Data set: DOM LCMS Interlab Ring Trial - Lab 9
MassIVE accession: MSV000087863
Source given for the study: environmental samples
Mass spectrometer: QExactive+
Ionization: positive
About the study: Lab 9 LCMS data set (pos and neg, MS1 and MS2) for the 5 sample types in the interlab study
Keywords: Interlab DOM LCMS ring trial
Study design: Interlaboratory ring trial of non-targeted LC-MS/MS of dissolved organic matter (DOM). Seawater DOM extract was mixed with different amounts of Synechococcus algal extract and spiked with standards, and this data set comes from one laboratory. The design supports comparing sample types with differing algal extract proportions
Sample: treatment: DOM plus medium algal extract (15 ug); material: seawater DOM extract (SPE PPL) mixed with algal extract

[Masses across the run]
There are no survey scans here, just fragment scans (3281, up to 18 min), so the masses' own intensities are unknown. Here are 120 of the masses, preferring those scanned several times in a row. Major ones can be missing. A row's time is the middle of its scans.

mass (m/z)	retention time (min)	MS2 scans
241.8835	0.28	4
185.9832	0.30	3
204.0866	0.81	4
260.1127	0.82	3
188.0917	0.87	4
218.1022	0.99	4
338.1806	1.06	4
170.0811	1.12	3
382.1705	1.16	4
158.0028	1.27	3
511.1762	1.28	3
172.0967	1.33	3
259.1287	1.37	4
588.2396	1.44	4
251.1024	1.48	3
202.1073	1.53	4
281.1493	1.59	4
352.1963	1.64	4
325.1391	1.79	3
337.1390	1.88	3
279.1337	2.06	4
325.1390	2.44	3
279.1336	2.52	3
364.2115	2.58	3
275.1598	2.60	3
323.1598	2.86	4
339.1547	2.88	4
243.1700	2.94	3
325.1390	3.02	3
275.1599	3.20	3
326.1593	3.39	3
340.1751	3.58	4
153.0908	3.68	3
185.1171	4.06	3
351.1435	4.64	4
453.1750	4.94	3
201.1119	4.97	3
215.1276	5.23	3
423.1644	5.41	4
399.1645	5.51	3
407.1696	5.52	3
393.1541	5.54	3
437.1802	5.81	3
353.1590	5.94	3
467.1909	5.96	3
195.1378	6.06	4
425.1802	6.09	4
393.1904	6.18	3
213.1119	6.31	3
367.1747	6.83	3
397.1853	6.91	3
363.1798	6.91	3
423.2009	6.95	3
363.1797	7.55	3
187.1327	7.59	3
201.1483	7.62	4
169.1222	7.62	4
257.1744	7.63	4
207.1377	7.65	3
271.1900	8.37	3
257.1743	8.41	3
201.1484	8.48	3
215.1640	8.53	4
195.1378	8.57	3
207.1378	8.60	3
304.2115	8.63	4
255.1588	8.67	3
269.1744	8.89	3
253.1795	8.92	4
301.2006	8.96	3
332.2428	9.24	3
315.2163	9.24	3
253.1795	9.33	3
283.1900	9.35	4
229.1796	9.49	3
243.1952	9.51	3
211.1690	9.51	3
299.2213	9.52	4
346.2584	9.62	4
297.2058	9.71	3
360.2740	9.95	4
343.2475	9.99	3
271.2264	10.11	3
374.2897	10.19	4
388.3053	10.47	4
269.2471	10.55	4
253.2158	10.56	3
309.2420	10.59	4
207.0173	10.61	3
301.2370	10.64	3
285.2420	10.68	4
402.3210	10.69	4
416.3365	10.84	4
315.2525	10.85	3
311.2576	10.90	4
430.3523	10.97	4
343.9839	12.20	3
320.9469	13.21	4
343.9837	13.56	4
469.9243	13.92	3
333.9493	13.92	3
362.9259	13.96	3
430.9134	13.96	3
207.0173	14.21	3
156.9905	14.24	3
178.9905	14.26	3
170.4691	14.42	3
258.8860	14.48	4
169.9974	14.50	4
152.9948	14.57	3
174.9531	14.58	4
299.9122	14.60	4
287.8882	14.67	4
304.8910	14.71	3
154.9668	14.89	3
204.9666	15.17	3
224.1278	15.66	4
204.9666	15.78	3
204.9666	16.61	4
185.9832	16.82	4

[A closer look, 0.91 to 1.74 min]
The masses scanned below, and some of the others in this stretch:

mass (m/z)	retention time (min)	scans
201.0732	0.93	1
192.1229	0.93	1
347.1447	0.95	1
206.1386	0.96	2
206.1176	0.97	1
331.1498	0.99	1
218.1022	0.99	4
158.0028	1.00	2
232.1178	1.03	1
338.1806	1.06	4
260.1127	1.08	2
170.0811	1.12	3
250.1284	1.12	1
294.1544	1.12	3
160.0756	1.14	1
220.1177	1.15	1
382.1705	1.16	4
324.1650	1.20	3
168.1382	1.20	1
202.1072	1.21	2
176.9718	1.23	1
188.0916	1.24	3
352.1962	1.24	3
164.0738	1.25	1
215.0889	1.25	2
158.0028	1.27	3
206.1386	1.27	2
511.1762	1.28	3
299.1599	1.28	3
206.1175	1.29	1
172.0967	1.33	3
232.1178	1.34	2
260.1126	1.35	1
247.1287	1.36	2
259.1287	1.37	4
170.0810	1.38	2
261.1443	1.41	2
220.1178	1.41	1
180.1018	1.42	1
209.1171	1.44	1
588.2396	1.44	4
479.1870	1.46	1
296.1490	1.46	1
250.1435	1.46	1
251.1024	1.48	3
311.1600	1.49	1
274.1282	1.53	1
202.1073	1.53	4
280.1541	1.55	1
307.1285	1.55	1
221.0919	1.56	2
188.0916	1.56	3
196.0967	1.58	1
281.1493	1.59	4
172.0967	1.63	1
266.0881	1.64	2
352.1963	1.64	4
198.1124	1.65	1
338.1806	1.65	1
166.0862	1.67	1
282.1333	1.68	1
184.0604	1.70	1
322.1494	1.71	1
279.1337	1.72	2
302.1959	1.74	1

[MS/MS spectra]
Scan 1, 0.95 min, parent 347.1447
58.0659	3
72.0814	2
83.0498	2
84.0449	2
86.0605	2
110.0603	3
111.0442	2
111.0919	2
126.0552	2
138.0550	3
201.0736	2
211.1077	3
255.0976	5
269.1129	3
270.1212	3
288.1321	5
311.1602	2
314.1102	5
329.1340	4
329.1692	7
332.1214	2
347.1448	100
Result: Likely formula C14H22N2O8 ([M+H]+, ion C14H23N2O8+).
Fragment ions: 58.0659: C3H8N+ | 72.0814: C4H10N+ | 83.0498: C5H7O+ | 84.0449: C4H6NO+ | 86.0605: C4H8NO+ | 110.0603: C6H8NO+ | 111.0442: C6H7O2+ | 111.0919: C6H11N2+ | 126.0552: C6H8NO2+ | 138.0550: C7H8NO2+ | 211.1077: C10H15N2O3+ | 255.0976: C11H15N2O5+ (loss of C3H8O3) | 269.1129: C12H17N2O5+ (loss of C2H6O3) | 270.1212: C12H18N2O5+• | 288.1321: C12H20N2O6+• | 332.1214: C13H20N2O8+• | 347.1448: C14H23N2O8+ precursor

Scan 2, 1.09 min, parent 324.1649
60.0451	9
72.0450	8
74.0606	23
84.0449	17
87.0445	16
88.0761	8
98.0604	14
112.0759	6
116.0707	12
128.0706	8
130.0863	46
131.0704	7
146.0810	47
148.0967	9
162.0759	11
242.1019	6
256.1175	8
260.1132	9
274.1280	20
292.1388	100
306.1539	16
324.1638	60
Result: Mass differences fit CH4O to 292.1388. Small ions: 131.0704 C6H11O3+, 130.0863 C6H12NO2+, 128.0706 C6H10NO2+, 116.0707 C5H10NO2+, 112.0759 C6H10NO+, 98.0604 C5H8NO+, 88.0761 C4H10NO+, 87.0445 C4H7O2+, 84.0449 C4H6NO+, 74.0606 C3H8NO+, 72.0450 C3H6NO+. Possible markers: 84.0449 (glutamate or glutamine fragment). Formula: undetermined. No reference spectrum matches.

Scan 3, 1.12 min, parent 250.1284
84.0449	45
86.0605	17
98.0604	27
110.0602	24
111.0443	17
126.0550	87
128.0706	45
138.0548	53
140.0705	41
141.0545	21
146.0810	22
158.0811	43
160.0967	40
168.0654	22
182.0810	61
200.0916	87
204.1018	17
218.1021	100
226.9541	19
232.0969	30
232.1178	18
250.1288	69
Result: Likely formula C10H19NO6 ([M+H]+, ion C10H20NO6+). Likely class: Organooxygen compounds.
Fragment ions: 84.0449: C4H6NO+ | 86.0605: C4H8NO+ | 98.0604: C5H8NO+ | 110.0602: C6H8NO+ | 111.0443: C6H7O2+ | 126.0550: C6H8NO2+ | 128.0706: C6H10NO2+ | 138.0548: C7H8NO2+ | 140.0705: C7H10NO2+ | 141.0545: C7H9O3+ | 146.0810: C6H12NO3+ | 158.0811: C7H12NO3+ (loss of C3H8O3) | 160.0967: C7H14NO3+ (loss of C3H6O3) | 168.0654: C8H10NO3+ | 182.0810: C9H12NO3+ | 200.0916: C9H14NO4+ | 218.1021: C9H16NO5+ (loss of CH4O) | 232.1178: C10H18NO5+ (loss of H2O) | 250.1288: C10H20NO6+ precursor

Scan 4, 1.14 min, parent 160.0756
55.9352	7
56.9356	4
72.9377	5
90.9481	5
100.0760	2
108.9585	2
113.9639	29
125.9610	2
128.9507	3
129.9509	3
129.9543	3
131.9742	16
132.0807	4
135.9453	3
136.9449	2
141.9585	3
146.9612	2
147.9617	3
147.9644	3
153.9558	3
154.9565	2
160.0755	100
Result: Best ion formula, uncertain: C10H10NO+. The call may need more than this one scan.

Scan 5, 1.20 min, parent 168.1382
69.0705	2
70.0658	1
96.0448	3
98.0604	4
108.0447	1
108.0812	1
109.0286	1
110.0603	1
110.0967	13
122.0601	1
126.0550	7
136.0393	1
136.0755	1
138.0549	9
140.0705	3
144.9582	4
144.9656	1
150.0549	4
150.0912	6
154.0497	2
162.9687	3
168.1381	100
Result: Best ion formula, uncertain: C10H18NO+.

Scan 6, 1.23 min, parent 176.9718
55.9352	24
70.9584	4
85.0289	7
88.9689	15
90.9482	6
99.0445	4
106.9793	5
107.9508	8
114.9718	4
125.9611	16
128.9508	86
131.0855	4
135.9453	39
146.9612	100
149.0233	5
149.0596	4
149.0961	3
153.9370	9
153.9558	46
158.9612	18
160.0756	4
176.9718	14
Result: Likely inorganic or metal-containing ion.

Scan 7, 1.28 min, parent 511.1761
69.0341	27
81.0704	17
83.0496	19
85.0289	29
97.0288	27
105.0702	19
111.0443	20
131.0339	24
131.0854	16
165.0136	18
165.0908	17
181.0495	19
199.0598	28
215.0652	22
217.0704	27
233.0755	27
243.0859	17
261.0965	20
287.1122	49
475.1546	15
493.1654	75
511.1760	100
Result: Small ions: 131.0854 C10H11+, 131.0339 C5H7O4+, 111.0443 C6H7O2+, 105.0702 C8H9+, 97.0288 C5H5O2+, 85.0289 C4H5O2+, 83.0496 C5H7O+, 81.0704 C6H9+, 69.0341 C4H5O+. Formula: undetermined. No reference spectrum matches.

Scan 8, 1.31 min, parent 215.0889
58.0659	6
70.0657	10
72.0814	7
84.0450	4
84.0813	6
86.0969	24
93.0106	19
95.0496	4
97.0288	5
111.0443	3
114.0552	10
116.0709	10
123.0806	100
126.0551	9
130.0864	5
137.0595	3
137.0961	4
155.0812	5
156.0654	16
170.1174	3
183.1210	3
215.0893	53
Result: Small ions: 84.0813 C5H10N+. Formula: undetermined. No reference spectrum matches.

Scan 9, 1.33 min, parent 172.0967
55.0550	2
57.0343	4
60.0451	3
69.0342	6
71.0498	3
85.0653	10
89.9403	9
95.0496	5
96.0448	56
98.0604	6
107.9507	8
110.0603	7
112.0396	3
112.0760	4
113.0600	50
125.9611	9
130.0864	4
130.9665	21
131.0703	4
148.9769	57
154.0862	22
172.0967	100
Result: Best ion formula, uncertain: C8H14NO3+.
Fragment ions: 57.0343: C3H5O+ | 60.0451: C2H6NO+ | 69.0342: C4H5O+ | 71.0498: C4H7O+ | 85.0653: C5H9O+ (loss of C3H5NO2) | 95.0496: C6H7O+ (loss of C2H7NO2) | 96.0448: C5H6NO+ (loss of C3H8O2) | 98.0604: C5H8NO+ (loss of C3H6O2) | 110.0603: C6H8NO+ (loss of C2H6O2) | 112.0396: C5H6NO2+ (loss of C3H8O) | 112.0760: C6H10NO+ (loss of C2H4O2) | 113.0600: C6H9O2+ (loss of C2H5NO) | 130.0864: C6H12NO2+ (loss of C2H2O) | 131.0703: C6H11O3+ (loss of C2H3N) | 154.0862: C8H12NO2+ (loss of H2O) | 172.0967: C8H14NO3+ precursor

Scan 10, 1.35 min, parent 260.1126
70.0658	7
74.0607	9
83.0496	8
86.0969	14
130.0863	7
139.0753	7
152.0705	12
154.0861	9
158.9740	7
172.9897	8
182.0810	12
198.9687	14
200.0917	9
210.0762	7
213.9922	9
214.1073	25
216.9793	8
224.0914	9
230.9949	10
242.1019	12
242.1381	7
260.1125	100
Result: Likely formula C11H17NO6 ([M+H]+, ion C11H18NO6+). Likely class: Carboxylic acids and derivatives.
Fragment ions: 70.0658: C4H8N+ | 74.0607: C3H8NO+ | 83.0496: C5H7O+ | 86.0969: C5H12N+ | 130.0863: C6H12NO2+ | 139.0753: C8H11O2+ | 152.0705: C8H10NO2+ | 154.0861: C8H12NO2+ | 182.0810: C9H12NO3+ (loss of C2H6O3) | 200.0917: C9H14NO4+ (loss of C2H4O2) | 210.0762: C10H12NO4+ | 214.1073: C10H16NO4+ (loss of CH2O2) | 224.0914: C11H14NO4+ (loss of 2 H2O) | 242.1019: C11H16NO5+ (loss of H2O) | 260.1125: C11H18NO6+ precursor

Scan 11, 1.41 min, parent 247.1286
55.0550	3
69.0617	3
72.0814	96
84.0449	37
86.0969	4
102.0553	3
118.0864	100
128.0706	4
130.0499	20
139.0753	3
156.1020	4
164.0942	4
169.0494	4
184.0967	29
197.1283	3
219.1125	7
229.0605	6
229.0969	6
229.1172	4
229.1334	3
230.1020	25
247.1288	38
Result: Tentatively gamma-glutamylvaline, CC(C)C(NC(=O)CCC(N)C(=O)O)C(=O)O (C10H18N2O5, [M+H]+). Likely class: Carboxylic acids and derivatives.
Ranked candidates for C10H18N2O5 [M+H]+: gamma-glutamylvaline, CC(C)C(NC(=O)CCC(N)C(=O)O)C(=O)O 69% | 2-amino-5-[[(1S)-1-carboxybutyl]amino]-5-oxopentanoic acid, CCCC(NC(=O)CCC(N)C(=O)O)C(=O)O 4% | none of these 27%
Fragment ions: 72.0814: C4H10N+ | 84.0449: C4H6NO+ | 118.0864: C5H12NO2+ | 130.0499: C5H8NO3+ | 156.1020: C8H14NO2+ (loss of C2H5NO3) | 169.0494: C8H9O4+ | 184.0967: C9H14NO3+ (loss of CH5NO2) | 230.1020: C10H16NO5+ (loss of NH3) | 247.1288: C10H19N2O5+ precursor

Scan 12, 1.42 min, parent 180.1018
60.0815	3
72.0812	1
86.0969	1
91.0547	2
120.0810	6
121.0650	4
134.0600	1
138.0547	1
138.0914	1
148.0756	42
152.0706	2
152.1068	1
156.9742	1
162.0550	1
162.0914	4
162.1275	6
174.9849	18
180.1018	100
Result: Likely formula C10H13NO2 ([M+H]+, ion C10H14NO2+).
Fragment ions: 60.0815: C3H10N+ | 91.0547: C7H7+ (loss of C3H7NO2) | 120.0810: C8H10N+ (loss of C2H4O2) | 121.0650: C8H9O+ (loss of C2H5NO) | 148.0756: C9H10NO+ (loss of CH4O) | 152.0706: C8H10NO2+ (loss of C2H4) | 162.0914: C10H12NO+ (loss of H2O) | 180.1018: C10H14NO2+ precursor

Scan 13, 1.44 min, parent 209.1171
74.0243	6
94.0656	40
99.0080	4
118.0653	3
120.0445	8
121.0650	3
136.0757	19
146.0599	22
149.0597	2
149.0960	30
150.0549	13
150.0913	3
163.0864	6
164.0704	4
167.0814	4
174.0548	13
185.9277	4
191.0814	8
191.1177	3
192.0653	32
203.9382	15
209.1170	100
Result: Best ion formula, uncertain: C12H17O3+.

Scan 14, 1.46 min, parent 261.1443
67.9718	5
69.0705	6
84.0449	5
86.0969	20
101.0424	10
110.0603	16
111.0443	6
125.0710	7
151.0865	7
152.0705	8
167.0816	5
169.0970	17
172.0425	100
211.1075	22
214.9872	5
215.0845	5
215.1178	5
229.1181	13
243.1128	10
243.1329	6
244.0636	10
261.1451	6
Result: Likely formula C11H20N2O5 ([M+H]+, ion C11H21N2O5+).

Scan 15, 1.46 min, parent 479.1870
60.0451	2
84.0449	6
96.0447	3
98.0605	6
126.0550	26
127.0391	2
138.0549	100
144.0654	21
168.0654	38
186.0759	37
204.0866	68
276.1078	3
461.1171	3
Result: [M+H-H2O]+ of C19H32N2O13; probably (NAG)(NAM)-None, CC(=O)NC1C(OC2C(CO)OC(O)C(NC(C)=O)C2OC(C)C(=O)O)OC(CO)C(O)C1O or a near isomer. Likely class: Organooxygen compounds.
Ranked candidates: (NAG)(NAM)-None, CC(=O)NC1C(OC2C(CO)OC(O)C(NC(C)=O)C2OC(C)C(=O)O)OC(CO)C(O)C1O as [M+H-H2O]+ 43% | (NAG)(anNAM)-None, CC(=O)NC1C(OC2C3COC(O3)C(NC(C)=O)C2OC(C)C(=O)O)OC(CO)C(O)C1O as [M+H]+ 7% | beta-MurNAc-(1->4)-GlcpNAc, CC(=O)NC1C(O)OC(CO)C(OC2OC(CO)C(O)C(OC(C)C(=O)O)C2NC(C)=O)C1O as [M+H-H2O]+ 7% | CC(=O)NC1C(OC(=O)C(C)OC2C(O)C(CO)OC(O)C2NC(C)=O)OC(CO)C(O)C1O as [M+H-H2O]+ 3% | none of these 40%
Fragment ions: 84.0449: C4H6NO+ | 98.0605: C5H8NO+ | 126.0550: C6H8NO2+ | 138.0549: C7H8NO2+ | 144.0654: C6H10NO3+ | 168.0654: C8H10NO3+ | 186.0759: C8H12NO4+ | 204.0866: C8H14NO5+

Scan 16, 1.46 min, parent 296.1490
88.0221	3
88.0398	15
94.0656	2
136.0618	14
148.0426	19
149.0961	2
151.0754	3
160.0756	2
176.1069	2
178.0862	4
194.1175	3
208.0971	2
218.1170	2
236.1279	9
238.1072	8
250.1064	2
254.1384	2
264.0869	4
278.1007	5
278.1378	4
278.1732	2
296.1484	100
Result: Best ion formula, uncertain: C15H22NO5+.

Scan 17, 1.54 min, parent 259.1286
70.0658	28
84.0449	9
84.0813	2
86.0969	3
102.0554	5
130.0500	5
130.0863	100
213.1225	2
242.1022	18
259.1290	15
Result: Likely formula C11H18N2O5 ([M+H]+, ion C11H19N2O5+). Likely class: Carboxylic acids and derivatives.
Ranked candidates for C11H18N2O5 [M+H]+: COC(=O)C1CCCN1C(=O)CCC(N)C(=O)O (in silico) 14% | none of these 86%
Fragment ions: 70.0658: C4H8N+ | 84.0449: C4H6NO+ | 102.0554: C4H8NO2+ | 130.0500: C5H8NO3+ | 130.0863: C6H12NO2+ | 242.1022: C11H16NO5+ (loss of NH3) | 259.1290: C11H19N2O5+ precursor

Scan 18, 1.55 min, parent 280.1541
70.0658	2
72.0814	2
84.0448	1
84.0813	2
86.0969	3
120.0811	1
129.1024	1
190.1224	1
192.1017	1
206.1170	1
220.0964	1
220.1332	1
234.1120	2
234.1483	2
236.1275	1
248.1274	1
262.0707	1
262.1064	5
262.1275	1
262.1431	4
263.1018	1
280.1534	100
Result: The ion is C15H22NO4+.

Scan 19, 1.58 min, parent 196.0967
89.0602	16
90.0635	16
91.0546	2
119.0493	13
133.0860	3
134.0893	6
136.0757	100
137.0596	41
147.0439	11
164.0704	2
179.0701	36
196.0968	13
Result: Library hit: Tyrosine methyl ester; C10H13NO3; [M+H]+; COC(=O)C(N)Cc1ccc(O)cc1. Belongs to Organic acids and derivatives > Carboxylic acids and derivatives.
Fragment ions: 91.0546: C7H7+ benzyl/tropylium | 119.0493: C8H7O+ (loss of C2H7NO2) | 136.0757: C8H10NO+ tyrosine immonium | 137.0596: C8H9O2+ (loss of C2H5NO) | 147.0439: C9H7O2+ | 179.0701: C10H11O3+ (loss of NH3) | 196.0968: C10H14NO3+ precursor

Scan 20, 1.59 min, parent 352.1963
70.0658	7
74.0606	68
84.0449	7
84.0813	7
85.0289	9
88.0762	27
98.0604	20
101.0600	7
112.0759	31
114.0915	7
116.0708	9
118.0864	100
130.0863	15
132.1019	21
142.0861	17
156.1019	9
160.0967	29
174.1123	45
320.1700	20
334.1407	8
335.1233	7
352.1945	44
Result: Likely formula C15H29NO8 ([M+H]+, ion C15H30NO8+).
Fragment ions: 70.0658: C4H8N+ | 74.0606: C3H8NO+ | 84.0449: C4H6NO+ | 84.0813: C5H10N+ | 85.0289: C4H5O2+ | 88.0762: C4H10NO+ | 98.0604: C5H8NO+ | 101.0600: C5H9O2+ | 112.0759: C6H10NO+ | 114.0915: C6H12NO+ | 116.0708: C5H10NO2+ | 118.0864: C5H12NO2+ | 130.0863: C6H12NO2+ | 132.1019: C6H14NO2+ | 142.0861: C7H12NO2+ | 156.1019: C8H14NO2+ | 160.0967: C7H14NO3+ | 174.1123: C8H16NO3+ | 352.1945: C15H30NO8+ precursor

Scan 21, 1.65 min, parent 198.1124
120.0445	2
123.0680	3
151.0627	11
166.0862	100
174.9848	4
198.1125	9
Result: Likely formula C10H15NO3 ([M+H]+, ion C10H16NO3+).
Fragment ions: 151.0627: C8H9NO2+• | 166.0862: C9H12NO2+ (loss of CH4O) | 198.1125: C10H16NO3+ precursor

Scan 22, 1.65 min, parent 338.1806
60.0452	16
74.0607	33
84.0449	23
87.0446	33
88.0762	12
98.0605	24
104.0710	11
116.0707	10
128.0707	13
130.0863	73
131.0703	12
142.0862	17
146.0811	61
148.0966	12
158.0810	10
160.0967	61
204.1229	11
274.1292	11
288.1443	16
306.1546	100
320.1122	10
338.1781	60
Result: Likely formula C14H27NO8 ([M+H]+, ion C14H28NO8+). Likely class: Organooxygen compounds.
Fragment ions: 60.0452: C2H6NO+ | 74.0607: C3H8NO+ | 84.0449: C4H6NO+ | 87.0446: C4H7O2+ | 88.0762: C4H10NO+ | 98.0605: C5H8NO+ | 104.0710: C4H10NO2+ | 116.0707: C5H10NO2+ | 128.0707: C6H10NO2+ | 130.0863: C6H12NO2+ | 131.0703: C6H11O3+ | 142.0862: C7H12NO2+ | 146.0811: C6H12NO3+ | 148.0966: C6H14NO3+ | 158.0810: C7H12NO3+ | 160.0967: C7H14NO3+ | 204.1229: C9H18NO4+ | 274.1292: C12H20NO6+ | 288.1443: C13H22NO6+ | 306.1546: C13H24NO7+ (loss of CH4O) | 338.1781: C14H28NO8+ precursor

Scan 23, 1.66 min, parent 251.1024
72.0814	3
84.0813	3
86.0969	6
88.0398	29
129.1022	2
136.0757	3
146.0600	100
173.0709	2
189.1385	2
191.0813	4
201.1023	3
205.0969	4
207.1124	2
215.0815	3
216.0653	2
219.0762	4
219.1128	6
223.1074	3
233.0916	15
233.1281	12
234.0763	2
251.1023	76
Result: Likely formula C12H14N2O4 ([M+H]+, ion C12H15N2O4+).
Ranked candidates for C12H14N2O4 [M+H]+: COC(=O)C(N)CC1(O)C(=O)Nc2ccccc21 (in silico) 10% | none of these 90%
Fragment ions: 88.0398: C3H6NO2+ | 146.0600: C9H8NO+ | 191.0813: C10H11N2O2+ (loss of C2H4O2) | 205.0969: C11H13N2O2+ (loss of CH2O2) | 251.1023: C12H15N2O4+ precursor

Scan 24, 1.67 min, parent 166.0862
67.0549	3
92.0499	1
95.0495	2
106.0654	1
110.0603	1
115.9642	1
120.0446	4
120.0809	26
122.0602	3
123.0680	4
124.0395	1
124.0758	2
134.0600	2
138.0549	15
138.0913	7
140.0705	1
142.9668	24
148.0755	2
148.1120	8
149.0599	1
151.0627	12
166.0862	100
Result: The ion is C9H12NO2+.
Fragment ions: 67.0549: C5H7+ (loss of C4H5NO2) | 92.0499: C6H6N+ (loss of C3H6O2) | 95.0495: C6H7O+ (loss of C3H5NO) | 106.0654: C7H8N+ (loss of C2H4O2) | 110.0603: C6H8NO+ (loss of C3H4O) | 120.0446: C7H6NO+ (loss of C2H6O) | 120.0809: C8H10N+ (loss of CH2O2) | 122.0602: C7H8NO+ (loss of C2H4O) | 123.0680: C7H9NO+• | 124.0395: C6H6NO2+ (loss of C3H6) | 124.0758: C7H10NO+ (loss of C2H2O) | 134.0600: C8H8NO+ (loss of CH4O) | 138.0549: C7H8NO2+ (loss of C2H4) | 138.0913: C8H12NO+ (loss of CO) | 140.0705: C7H10NO2+ (loss of C2H2) | 148.0755: C9H10NO+ (loss of H2O) | 149.0599: C9H9O2+ (loss of NH3) | 151.0627: C8H9NO2+• | 166.0862: C9H12NO2+ precursor

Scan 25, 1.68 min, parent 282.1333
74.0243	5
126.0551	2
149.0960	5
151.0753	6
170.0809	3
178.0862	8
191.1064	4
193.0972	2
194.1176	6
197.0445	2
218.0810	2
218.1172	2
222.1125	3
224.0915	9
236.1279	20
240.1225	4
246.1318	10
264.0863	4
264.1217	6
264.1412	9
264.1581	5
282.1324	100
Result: Mass differences fit C2H2O to 240.1225, CH2O2 to 236.1279, C2H4O2 to 222.1125, CH2O2 + H2O to 218.1172. Small ions: 149.0960 C10H13O+, 126.0551 C6H8NO2+, 74.0243 C2H4NO2+. Formula: undetermined. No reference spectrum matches.

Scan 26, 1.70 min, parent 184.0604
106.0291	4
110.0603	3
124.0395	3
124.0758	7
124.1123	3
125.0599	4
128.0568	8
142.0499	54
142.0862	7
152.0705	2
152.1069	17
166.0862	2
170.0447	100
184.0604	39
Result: Likely formula C8H9NO4 ([M+H]+, ion C8H10NO4+). Likely class: Pyridines and derivatives.
Ranked candidates for C8H9NO4 [M+H]+: methyl 5-(dihydroxymethyl)pyridine-2-carboxylate, COC(=O)c1ccc(C(O)O)cn1 16% | none of these 84%
Fragment ions: 142.0499: C6H8NO3+ (loss of C2H2O) | 170.0447: C7H8NO4+ (loss of CH2) | 184.0604: C8H10NO4+ precursor

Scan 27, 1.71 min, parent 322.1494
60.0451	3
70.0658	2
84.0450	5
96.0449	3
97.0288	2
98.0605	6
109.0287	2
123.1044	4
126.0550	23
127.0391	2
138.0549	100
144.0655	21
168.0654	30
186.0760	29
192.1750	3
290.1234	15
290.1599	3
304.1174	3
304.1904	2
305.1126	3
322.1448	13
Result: Likely formula C13H23NO8 ([M+H]+, ion C13H24NO8+). Likely class: Organooxygen compounds.
Fragment ions: 84.0450: C4H6NO+ | 98.0605: C5H8NO+ | 126.0550: C6H8NO2+ | 138.0549: C7H8NO2+ | 144.0655: C6H10NO3+ | 168.0654: C8H10NO3+ | 186.0760: C8H12NO4+ | 290.1234: C12H20NO7+ (loss of CH4O)

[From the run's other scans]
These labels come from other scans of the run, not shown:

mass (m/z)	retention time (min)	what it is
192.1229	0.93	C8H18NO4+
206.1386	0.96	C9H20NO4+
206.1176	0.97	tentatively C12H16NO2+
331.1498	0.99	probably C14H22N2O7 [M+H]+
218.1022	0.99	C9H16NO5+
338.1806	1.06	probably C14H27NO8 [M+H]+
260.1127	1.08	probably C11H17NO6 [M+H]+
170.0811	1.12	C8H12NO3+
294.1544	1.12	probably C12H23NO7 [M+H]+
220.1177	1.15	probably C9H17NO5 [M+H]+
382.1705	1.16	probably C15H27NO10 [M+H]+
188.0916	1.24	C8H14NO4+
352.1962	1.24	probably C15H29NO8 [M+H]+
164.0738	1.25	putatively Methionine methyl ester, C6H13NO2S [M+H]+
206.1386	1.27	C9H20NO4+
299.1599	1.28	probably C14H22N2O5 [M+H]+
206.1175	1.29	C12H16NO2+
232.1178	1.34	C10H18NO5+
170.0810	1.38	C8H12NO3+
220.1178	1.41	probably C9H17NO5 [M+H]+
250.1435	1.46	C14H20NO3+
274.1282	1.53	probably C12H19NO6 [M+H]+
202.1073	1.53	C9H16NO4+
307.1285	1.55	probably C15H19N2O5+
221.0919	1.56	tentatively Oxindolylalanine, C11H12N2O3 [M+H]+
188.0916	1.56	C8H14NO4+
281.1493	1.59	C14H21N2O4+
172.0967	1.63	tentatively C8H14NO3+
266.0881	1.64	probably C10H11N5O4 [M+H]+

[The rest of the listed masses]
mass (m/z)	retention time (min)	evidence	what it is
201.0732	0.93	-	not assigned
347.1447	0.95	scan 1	probably C14H22N2O8 [M+H]+
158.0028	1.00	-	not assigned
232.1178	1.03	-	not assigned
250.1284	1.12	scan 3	probably C10H19NO6 [M+H]+
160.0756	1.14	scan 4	tentatively C10H10NO+
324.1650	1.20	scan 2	not assigned
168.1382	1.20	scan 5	tentatively C10H18NO+
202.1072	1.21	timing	probably [M+H-H2O]+ of the molecule that gives 220.1177 (C9H17NO5)
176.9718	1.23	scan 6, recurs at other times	probably an inorganic or metal-containing ion (perhaps background, or a peak's tail)
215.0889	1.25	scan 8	not assigned
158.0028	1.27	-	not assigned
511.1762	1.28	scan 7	not assigned
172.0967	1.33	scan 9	tentatively C8H14NO3+
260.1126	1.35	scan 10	probably C11H17NO6 [M+H]+
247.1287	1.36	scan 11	tentatively gamma-glutamylvaline, C10H18N2O5 [M+H]+
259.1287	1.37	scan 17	probably C11H18N2O5 [M+H]+
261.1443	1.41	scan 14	probably C11H20N2O5 [M+H]+
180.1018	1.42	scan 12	probably C10H13NO2 [M+H]+
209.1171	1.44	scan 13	tentatively C12H17O3+
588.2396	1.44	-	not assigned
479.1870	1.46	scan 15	likely (NAG)(NAM)-None or an isomer, C19H32N2O13 [M+H-H2O]+
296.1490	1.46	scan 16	tentatively C15H22NO5+
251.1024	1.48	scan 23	probably C12H14N2O4 [M+H]+
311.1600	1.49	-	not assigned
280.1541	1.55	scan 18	probably C15H22NO4+
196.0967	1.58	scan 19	putatively Tyrosine methyl ester, C10H13NO3 [M+H]+
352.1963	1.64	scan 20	probably C15H29NO8 [M+H]+
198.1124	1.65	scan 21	probably C10H15NO3 [M+H]+
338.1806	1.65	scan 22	probably C14H27NO8 [M+H]+
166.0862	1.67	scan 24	C9H12NO2+
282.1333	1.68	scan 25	not assigned
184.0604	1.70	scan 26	probably C8H9NO4 [M+H]+
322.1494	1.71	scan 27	probably C13H23NO8 [M+H]+
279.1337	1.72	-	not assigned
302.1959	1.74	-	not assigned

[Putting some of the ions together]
- At 1.15 min, 2 masses probably come from one molecule, C9H17NO5: 220.1177 [M+H]+ and 202.1072 [M+H-H2O]+.